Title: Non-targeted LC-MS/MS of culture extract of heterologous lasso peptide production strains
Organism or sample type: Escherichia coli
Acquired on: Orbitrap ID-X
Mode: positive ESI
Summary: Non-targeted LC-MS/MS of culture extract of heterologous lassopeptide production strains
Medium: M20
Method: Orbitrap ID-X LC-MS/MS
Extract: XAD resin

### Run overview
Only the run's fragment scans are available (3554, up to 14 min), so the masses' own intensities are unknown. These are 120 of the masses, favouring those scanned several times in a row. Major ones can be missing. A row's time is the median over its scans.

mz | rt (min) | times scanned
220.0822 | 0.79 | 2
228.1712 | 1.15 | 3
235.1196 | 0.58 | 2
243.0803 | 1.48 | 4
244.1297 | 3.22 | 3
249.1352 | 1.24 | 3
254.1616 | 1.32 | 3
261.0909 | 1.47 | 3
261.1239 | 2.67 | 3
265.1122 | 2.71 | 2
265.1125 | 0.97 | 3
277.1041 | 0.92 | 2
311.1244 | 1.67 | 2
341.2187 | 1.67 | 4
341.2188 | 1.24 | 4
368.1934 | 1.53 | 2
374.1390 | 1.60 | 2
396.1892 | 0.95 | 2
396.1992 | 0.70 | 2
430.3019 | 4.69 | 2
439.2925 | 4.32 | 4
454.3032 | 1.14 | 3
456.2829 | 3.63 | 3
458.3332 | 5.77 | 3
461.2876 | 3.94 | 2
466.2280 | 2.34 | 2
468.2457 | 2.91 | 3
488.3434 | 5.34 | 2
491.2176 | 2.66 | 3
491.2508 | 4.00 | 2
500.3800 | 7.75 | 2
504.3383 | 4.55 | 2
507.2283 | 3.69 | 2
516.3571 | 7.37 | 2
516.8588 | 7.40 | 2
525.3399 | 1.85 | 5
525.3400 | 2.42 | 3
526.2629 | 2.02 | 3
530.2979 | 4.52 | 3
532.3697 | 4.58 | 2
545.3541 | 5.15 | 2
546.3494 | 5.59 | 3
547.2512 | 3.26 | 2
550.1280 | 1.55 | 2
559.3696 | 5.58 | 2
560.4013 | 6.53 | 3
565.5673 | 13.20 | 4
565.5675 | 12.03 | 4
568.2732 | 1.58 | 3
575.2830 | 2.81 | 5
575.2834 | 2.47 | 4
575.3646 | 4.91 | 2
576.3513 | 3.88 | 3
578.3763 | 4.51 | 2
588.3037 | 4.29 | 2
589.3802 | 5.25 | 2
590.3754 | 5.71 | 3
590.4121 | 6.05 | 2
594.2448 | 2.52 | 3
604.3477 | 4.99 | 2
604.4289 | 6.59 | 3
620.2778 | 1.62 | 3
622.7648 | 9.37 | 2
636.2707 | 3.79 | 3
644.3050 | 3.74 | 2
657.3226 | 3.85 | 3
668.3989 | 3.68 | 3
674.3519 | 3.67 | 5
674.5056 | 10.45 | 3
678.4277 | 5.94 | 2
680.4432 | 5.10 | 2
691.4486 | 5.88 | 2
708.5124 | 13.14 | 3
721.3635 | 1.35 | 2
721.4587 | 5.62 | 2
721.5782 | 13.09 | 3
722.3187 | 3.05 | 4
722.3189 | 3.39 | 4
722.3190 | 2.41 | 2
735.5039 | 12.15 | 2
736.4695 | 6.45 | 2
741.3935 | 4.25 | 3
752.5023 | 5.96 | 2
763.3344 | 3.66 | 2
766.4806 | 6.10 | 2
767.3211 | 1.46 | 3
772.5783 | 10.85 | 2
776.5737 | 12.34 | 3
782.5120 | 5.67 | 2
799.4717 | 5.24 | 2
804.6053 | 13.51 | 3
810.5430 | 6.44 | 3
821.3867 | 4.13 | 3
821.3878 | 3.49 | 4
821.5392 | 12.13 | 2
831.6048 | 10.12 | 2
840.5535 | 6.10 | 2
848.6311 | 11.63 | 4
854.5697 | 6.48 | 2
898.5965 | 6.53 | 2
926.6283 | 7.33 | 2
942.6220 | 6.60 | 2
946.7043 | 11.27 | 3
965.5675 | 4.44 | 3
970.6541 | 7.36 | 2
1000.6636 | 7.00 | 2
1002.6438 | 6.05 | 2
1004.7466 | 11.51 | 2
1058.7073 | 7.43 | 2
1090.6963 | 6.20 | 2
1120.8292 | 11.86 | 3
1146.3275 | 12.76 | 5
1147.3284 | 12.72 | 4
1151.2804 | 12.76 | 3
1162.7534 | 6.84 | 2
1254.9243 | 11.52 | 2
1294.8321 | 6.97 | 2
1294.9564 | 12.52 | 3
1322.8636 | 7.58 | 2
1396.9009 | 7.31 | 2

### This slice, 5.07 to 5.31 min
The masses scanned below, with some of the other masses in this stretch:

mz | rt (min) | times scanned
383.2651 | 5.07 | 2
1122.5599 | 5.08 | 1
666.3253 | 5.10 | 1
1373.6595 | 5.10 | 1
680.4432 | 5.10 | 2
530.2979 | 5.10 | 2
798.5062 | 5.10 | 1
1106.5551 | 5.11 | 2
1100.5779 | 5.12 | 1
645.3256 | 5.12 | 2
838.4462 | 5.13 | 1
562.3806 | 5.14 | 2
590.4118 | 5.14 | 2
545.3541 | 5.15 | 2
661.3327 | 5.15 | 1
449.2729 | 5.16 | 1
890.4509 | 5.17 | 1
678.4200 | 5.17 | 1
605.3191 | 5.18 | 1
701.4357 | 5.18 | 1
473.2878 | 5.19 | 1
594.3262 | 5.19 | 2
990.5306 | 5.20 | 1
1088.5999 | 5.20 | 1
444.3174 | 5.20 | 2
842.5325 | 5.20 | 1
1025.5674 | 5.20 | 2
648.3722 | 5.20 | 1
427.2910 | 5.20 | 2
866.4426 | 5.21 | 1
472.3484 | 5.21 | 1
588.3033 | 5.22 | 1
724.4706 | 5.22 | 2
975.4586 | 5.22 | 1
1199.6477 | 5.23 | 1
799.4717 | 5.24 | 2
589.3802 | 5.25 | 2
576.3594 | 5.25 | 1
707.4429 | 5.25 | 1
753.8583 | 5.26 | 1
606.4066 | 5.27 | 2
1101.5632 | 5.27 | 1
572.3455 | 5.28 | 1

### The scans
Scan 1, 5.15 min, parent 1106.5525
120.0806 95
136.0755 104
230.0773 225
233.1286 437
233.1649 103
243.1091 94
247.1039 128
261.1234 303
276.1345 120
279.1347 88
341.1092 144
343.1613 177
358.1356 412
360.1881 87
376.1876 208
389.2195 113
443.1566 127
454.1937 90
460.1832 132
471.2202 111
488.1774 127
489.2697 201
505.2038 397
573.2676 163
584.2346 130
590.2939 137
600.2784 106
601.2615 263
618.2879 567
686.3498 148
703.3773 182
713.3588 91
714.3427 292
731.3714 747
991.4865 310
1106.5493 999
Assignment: C53H76N11O15+; most likely C53H75N11O15 as [M+H]+. No structure assigned.

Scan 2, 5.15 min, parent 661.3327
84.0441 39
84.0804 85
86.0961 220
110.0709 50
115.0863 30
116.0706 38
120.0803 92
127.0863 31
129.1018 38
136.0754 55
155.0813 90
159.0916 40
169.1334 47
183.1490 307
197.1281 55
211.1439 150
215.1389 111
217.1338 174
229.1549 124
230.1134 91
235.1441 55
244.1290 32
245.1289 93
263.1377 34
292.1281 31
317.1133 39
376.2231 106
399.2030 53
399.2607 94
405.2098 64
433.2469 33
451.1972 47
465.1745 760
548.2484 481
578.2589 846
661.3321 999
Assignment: Best ion formula, uncertain: C33H46N6NaO7+.

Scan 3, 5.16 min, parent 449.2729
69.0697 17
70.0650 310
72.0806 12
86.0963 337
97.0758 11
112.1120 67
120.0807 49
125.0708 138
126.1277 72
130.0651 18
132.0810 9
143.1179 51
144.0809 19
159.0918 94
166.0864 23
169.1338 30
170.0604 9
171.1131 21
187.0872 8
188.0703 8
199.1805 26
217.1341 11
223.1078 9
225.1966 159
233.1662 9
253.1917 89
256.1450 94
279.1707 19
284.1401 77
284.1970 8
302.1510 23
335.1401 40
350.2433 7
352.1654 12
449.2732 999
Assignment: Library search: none. Formula candidates: C18H37N6O7+ 0.38. Low-mass fragments fit 159.0918 C10H11N2+, 126.1277 C8H16N+, 125.0708 C6H9N2O+, 86.0963 C5H12N+, 70.0650 C4H8N+.

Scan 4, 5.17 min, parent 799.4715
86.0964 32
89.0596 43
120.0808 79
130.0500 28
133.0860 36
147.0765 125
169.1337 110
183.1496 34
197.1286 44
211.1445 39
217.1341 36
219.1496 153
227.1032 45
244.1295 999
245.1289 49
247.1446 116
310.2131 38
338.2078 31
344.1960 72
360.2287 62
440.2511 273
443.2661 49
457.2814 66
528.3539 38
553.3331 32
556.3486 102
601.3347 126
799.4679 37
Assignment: C40H63N8O9+; most likely C40H62N8O9 as [M+H]+. No structure assigned. This scan alone may not settle the call.

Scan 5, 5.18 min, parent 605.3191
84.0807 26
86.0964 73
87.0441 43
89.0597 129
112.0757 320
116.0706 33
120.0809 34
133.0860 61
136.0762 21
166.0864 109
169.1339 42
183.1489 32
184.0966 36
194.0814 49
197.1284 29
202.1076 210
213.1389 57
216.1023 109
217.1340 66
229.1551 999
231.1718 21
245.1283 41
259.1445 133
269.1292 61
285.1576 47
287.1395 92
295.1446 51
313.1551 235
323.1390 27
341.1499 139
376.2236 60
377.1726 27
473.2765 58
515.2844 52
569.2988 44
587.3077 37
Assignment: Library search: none. Formula candidates: C30H45N4O9+ 0.44. Low-mass fragments fit 112.0757 C6H10NO+, 89.0597 C4H9O2+, 86.0964 C5H12N+.

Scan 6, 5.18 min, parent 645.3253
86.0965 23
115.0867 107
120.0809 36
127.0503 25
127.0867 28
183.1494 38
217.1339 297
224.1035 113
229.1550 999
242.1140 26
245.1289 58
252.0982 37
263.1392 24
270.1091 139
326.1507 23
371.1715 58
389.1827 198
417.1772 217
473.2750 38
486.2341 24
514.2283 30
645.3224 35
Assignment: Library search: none. Formula candidates: C31H45N6O9+ 0.17. Low-mass fragments fit 115.0867 C5H11N2O+.

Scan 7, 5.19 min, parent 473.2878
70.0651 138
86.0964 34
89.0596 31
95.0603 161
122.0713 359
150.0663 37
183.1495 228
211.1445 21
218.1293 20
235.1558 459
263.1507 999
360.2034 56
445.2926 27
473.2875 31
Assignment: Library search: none. Formula candidates: C24H37N6O4+ 0.23. Low-mass fragments fit 122.0713 C6H8N3+, 95.0603 C5H7N2+, 70.0651 C4H8N+.

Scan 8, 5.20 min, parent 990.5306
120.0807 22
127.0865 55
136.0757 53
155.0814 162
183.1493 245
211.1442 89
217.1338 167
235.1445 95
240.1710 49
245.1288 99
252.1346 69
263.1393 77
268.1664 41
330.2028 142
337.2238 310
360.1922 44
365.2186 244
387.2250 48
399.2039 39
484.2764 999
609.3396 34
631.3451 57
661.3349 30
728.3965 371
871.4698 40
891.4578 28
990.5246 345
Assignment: C50H72N9O12+; most likely C50H71N9O12 as [M+H]+. No structure assigned.

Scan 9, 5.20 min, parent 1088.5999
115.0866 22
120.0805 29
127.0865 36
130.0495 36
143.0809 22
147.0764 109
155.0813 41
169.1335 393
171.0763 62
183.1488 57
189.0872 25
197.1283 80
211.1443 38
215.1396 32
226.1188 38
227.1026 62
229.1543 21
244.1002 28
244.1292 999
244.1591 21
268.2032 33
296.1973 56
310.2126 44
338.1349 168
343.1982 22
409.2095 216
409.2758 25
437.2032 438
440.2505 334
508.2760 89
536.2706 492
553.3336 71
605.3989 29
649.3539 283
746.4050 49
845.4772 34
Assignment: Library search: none. Formula: undetermined. Low-mass fragments fit 171.0763 C7H11N2O3+, 169.1335 C9H17N2O+, 147.0764 C5H11N2O3+.

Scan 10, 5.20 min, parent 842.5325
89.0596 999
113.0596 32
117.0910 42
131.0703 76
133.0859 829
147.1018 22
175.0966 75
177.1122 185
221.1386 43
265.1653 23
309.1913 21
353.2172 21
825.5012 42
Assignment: Best ion formula, uncertain: C37H80NO19+.

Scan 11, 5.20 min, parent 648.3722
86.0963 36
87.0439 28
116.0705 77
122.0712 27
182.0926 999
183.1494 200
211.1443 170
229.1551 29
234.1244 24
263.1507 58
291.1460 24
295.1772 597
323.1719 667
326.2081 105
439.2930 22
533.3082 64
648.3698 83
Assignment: Best ion formula, uncertain: C31H50N7O8+. This scan alone may not settle the call.

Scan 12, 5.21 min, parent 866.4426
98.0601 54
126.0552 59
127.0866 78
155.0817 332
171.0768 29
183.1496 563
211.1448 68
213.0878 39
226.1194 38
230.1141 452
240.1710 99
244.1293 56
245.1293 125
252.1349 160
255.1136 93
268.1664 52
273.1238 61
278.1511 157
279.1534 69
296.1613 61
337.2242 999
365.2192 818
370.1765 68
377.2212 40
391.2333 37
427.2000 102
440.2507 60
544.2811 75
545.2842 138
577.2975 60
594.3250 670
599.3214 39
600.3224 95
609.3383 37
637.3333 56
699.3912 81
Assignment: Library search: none. Formula: undetermined. Low-mass fragments fit 155.0817 C7H11N2O2+, 127.0866 C6H11N2O+, 126.0552 C6H8NO2+, 98.0601 C5H8NO+.

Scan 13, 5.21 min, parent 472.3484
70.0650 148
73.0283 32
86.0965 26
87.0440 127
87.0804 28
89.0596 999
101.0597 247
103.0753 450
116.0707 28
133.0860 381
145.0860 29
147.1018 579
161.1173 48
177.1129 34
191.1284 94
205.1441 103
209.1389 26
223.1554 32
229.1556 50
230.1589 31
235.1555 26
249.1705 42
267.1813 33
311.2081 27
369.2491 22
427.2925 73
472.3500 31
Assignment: Best ion formula, uncertain: C22H50NO9+. This spectrum alone may not be enough to confirm it.
Possible structures for C22H46O9 [M+NH4]+ (probability):
- CCCCCCOCCOCCOCCOCCOCCOCCOCCOCCO (0.10)
- CCC(C)CCOCCOCCOCCOCCOCCOCCOCCOCCO (0.04)
- not listed (0.86)

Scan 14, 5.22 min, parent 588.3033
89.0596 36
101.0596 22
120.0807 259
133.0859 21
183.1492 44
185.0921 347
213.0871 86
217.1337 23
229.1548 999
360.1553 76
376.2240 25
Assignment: Best ion formula, uncertain: C27H43N5NaO8+. Another ion of the same compound would help confirm this.

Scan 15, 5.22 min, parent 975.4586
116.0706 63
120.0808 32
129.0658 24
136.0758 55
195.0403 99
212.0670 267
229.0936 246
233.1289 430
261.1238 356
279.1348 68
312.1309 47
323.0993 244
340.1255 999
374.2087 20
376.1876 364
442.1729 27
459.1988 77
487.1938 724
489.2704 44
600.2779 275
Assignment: Best ion formula, uncertain: C47H63N10O13+.

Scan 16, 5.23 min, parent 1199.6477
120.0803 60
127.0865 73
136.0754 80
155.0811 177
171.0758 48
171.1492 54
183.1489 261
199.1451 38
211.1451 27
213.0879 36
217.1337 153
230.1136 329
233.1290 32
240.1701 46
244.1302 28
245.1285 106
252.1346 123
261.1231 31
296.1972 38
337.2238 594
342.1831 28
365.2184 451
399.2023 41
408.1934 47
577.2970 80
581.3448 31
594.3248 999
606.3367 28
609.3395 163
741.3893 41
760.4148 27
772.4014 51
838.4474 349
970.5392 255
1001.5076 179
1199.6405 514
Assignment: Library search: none. Formula: undetermined. Low-mass fragments fit 171.1492 C9H19N2O+, 136.0754 C8H10NO+, 127.0865 C6H11N2O+, 120.0803 C8H10N+.

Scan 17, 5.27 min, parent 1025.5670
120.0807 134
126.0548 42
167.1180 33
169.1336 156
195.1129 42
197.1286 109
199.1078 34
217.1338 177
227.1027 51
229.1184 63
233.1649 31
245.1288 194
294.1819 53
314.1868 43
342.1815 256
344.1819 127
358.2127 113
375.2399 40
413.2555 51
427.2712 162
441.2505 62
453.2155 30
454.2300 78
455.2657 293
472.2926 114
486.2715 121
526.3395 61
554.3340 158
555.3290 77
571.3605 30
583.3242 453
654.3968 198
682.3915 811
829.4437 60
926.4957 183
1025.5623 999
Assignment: Best ion formula, uncertain: C50H77N10O13+.

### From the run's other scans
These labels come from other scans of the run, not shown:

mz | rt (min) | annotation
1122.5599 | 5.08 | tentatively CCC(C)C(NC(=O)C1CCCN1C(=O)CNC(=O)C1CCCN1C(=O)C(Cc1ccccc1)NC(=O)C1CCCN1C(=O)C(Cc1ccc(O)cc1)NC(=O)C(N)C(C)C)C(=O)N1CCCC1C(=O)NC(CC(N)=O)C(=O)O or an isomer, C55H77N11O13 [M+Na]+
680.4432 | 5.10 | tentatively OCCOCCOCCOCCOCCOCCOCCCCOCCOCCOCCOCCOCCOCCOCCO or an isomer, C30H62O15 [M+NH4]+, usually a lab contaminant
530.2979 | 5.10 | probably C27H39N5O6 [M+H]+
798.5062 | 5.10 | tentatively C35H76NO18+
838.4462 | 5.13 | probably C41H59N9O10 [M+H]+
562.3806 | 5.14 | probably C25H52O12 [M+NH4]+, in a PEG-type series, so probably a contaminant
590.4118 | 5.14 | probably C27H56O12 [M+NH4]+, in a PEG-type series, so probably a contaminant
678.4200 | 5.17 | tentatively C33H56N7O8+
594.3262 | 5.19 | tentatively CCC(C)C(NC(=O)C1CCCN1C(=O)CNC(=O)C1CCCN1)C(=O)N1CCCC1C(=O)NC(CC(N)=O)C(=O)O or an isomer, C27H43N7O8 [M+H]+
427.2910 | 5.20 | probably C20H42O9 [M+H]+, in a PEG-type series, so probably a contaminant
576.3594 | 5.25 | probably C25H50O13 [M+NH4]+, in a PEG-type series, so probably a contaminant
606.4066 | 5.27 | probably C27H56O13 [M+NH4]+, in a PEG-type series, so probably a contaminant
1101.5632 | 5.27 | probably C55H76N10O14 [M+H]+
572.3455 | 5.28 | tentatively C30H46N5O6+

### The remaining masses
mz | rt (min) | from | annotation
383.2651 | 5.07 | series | likely an ethoxylated polymer, in a series with steps of C2H4O
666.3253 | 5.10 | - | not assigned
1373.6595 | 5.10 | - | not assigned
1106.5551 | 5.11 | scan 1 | probably C53H75N11O15 [M+H]+
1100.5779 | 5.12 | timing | probably [M+H]+ of the molecule that gives 1122.5599 (C55H77N11O13)
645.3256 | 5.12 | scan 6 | not assigned
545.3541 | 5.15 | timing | probably [M+H]+ of the molecule that gives 562.3806 (C25H52O12), in a PEG-type series, so probably a contaminant
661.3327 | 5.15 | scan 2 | tentatively C33H46N6NaO7+
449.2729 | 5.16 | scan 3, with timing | probably [M+Na]+ of the molecule that gives 427.2910 (C20H42O9), in a PEG-type series, so probably a contaminant
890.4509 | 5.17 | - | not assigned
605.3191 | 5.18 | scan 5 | not assigned
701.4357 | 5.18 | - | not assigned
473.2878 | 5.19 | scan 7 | not assigned
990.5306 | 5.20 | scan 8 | probably C50H71N9O12 [M+H]+
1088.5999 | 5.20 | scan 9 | not assigned
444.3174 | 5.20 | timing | probably [M+NH4]+ of the molecule that gives 427.2910 (C20H42O9), in a PEG-type series, so probably a contaminant
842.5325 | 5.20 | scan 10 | tentatively C37H80NO19+
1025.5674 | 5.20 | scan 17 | tentatively C50H77N10O13+
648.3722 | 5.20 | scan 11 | tentatively C31H50N7O8+
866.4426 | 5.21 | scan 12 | not assigned
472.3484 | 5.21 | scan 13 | tentatively C22H50NO9+
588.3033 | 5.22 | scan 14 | tentatively C27H43N5NaO8+
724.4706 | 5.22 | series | likely an ethoxylated polymer, in a series with steps of C2H4O
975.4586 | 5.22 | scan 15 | tentatively C47H63N10O13+
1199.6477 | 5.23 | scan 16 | not assigned
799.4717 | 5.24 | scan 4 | probably C40H62N8O9 [M+H]+
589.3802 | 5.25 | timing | probably [M+H]+ of the molecule that gives 606.4066 (C27H56O13), in a PEG-type series, so probably a contaminant
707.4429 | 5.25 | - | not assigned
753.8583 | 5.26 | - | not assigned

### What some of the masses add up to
- At 5.08 min, 2 masses probably come from one molecule, tentatively CCC(C)C(NC(=O)C1CCCN1C(=O)CNC(=O)C1CCCN1C(=O)C(Cc1ccccc1)NC(=O)C1CCCN1C(=O)C(Cc1ccc(O)cc1)NC(=O)C(N)C(C)C)C(=O)N1CCCC1C(=O)NC(CC(N)=O)C(=O)O or an isomer (C55H77N11O13): 1122.5599 [M+Na]+ and 1100.5779 [M+H]+.
- At 5.14 min, 2 masses probably come from one molecule, C25H52O12, in a PEG-type series, so probably a contaminant: 562.3806 [M+NH4]+ and 545.3541 [M+H]+.
- At 5.20 min, 3 masses probably come from one molecule, C20H42O9, in a PEG-type series, so probably a contaminant: 427.2910 [M+H]+, 449.2729 [M+Na]+ and 444.3174 [M+NH4]+.
- At 5.27 min, 2 masses probably come from one molecule, C27H56O13, in a PEG-type series, so probably a contaminant: 606.4066 [M+NH4]+ and 589.3802 [M+H]+.